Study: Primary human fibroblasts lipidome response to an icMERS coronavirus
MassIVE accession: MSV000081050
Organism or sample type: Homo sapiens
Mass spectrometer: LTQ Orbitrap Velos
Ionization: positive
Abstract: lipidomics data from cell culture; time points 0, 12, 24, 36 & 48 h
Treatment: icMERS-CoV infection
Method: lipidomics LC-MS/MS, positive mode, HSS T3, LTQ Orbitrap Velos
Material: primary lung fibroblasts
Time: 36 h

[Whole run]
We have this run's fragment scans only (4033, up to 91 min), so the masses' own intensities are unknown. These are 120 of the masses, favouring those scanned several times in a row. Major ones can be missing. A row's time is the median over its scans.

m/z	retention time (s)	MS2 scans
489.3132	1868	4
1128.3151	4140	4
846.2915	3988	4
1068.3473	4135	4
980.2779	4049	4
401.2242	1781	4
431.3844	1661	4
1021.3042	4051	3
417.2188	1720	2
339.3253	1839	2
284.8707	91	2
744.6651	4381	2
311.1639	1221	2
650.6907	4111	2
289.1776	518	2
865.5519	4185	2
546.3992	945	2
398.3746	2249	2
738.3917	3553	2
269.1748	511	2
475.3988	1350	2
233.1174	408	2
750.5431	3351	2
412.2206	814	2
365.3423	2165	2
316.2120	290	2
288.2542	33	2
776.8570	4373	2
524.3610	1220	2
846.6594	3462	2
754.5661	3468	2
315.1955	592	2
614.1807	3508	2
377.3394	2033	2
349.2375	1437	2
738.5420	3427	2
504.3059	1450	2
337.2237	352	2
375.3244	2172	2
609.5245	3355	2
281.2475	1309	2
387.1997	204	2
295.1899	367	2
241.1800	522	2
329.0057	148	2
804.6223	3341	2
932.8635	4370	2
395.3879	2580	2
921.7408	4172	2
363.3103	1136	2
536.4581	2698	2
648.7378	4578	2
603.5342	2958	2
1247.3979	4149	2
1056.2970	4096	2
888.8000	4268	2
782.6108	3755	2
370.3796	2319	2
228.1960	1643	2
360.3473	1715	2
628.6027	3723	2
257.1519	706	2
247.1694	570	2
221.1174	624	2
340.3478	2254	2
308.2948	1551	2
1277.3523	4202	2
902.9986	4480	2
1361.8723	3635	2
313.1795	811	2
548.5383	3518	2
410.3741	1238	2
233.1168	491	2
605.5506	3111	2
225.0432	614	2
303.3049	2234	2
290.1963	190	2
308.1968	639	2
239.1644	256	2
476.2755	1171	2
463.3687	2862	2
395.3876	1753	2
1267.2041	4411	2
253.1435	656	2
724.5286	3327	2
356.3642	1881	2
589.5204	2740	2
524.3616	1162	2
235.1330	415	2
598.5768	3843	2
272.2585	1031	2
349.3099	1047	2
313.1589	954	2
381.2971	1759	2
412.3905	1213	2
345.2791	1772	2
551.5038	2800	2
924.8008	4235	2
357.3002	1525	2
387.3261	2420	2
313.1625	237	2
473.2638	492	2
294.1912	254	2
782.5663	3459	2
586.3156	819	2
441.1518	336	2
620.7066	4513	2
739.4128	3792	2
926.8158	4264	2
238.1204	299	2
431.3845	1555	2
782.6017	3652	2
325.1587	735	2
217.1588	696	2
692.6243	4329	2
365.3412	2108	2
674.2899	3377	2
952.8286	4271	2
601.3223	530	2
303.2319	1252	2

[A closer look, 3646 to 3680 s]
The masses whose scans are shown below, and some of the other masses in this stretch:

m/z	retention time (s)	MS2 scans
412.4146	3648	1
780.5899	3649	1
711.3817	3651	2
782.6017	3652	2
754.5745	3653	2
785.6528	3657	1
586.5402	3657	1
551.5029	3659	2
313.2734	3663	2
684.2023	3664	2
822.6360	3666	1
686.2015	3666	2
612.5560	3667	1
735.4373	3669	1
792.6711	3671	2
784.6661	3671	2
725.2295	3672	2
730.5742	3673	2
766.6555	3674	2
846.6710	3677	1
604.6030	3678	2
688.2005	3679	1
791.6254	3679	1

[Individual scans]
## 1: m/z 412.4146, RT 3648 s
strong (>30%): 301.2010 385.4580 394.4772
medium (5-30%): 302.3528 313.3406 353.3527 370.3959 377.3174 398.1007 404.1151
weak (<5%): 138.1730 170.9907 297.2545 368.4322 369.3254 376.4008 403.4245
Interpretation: Tentative composition C26H54NO2+. Some main peaks are unassigned, so the spectrum may be mixed.

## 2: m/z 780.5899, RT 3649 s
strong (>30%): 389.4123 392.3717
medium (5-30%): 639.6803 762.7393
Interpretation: Ion formula C45H83NO7P+; adduct and structure open. A better scan would help confirm this. Some main peaks are unassigned, so the spectrum may be mixed.

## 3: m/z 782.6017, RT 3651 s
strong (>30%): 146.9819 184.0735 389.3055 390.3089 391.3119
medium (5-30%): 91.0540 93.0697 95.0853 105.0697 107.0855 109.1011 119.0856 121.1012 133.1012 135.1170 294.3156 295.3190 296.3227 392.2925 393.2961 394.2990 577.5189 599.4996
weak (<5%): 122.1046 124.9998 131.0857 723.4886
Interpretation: Fragments with one fitting formula: 135.1170 C10H15+, 133.1012 C10H13+, 121.1012 C9H13+, 119.0856 C9H11+, 109.1011 C8H13+, 107.0855 C8H11+, 105.0697 C8H9+, 95.0853 C7H11+, 93.0697 C7H9+, 91.0540 C7H7+.

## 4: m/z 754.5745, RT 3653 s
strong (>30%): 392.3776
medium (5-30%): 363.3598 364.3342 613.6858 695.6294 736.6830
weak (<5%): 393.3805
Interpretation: Ion formula C43H81NO7P+; adduct and structure open. A better scan would help confirm this. Some main peaks are unassigned, so the spectrum may be mixed.

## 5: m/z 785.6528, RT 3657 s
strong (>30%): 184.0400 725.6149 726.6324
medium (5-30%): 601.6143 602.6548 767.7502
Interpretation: Tentative composition C45H90N2O6P+. (p = 0.74).
Peak formulas, by exact mass: 184.0400: C11H6NO2+

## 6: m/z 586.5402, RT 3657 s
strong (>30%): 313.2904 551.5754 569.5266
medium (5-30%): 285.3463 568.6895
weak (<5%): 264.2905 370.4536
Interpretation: Ion formula C35H72NO5+; adduct and structure open. Some main peaks are unassigned, so the spectrum may be mixed.

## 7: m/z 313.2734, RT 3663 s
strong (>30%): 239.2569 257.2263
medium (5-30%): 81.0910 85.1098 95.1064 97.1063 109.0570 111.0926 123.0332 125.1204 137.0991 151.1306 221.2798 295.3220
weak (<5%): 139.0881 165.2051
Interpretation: Tentative composition C19H37O3+. Possibly formed in the source.

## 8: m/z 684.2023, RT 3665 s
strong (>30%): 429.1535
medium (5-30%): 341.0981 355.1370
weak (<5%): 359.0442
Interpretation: Likely siloxane background ion. A better scan would help confirm this. (p = 0.93)

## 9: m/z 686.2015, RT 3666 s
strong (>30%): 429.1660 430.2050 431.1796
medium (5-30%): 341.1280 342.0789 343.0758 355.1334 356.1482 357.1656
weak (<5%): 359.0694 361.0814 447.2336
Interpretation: Likely siloxane background ion. A better scan would help confirm this. (p = 0.93)

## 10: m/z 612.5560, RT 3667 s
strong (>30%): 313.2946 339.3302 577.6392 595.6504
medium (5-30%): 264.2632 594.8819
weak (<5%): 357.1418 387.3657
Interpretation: Tentative composition C37H74NO5+. Some main peaks are unassigned, so the spectrum may be mixed.

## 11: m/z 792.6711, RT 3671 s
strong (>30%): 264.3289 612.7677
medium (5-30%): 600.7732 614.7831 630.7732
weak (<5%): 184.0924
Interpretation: Ion formula C48H90NO7+; adduct and structure open. A better scan would help confirm this. Some main peaks are unassigned, so the spectrum may be mixed.

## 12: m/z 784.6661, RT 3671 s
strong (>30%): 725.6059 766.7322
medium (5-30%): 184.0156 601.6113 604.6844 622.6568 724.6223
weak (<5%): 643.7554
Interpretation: Ion formula C46H90NO8+; adduct and structure open. A better scan would help confirm this. Some main peaks are unassigned, so the spectrum may be mixed.

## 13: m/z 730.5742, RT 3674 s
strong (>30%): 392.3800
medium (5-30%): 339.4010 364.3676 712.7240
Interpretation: Ion formula C41H81NO7P+; adduct and structure open. A better scan would help confirm this. Some main peaks are unassigned, so the spectrum may be mixed.

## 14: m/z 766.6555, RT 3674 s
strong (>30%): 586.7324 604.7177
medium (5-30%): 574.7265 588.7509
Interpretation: Ion formula C46H88NO7+; adduct and structure open. A better scan would help confirm this. Some main peaks are unassigned, so the spectrum may be mixed.

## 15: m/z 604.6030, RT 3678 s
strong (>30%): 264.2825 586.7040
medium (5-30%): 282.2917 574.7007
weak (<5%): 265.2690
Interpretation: Likely inorganic or metal-containing ion. (p = 0.80)

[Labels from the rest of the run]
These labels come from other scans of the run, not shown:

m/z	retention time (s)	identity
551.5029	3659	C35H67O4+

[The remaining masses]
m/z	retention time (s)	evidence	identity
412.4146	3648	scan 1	tentatively C26H54NO2+ (the spectrum may be mixed)
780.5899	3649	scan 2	probably C45H83NO7P+ (the spectrum may be mixed)
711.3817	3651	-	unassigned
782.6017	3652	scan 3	unassigned
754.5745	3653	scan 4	probably C43H81NO7P+ (the spectrum may be mixed)
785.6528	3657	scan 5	tentatively C45H90N2O6P+
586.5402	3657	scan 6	probably C35H72NO5+ (the spectrum may be mixed)
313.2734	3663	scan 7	tentatively C19H37O3+
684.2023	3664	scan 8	probably a siloxane background ion
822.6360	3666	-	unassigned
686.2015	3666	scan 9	probably a siloxane background ion
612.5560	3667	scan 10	tentatively C37H74NO5+ (the spectrum may be mixed)
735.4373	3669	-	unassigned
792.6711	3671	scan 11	probably C48H90NO7+ (the spectrum may be mixed)
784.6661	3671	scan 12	probably C46H90NO8+ (the spectrum may be mixed)
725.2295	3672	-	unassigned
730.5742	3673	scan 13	probably C41H81NO7P+ (the spectrum may be mixed)
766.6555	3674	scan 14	probably C46H88NO7+ (the spectrum may be mixed)
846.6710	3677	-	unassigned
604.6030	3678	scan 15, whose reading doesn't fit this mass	unassigned
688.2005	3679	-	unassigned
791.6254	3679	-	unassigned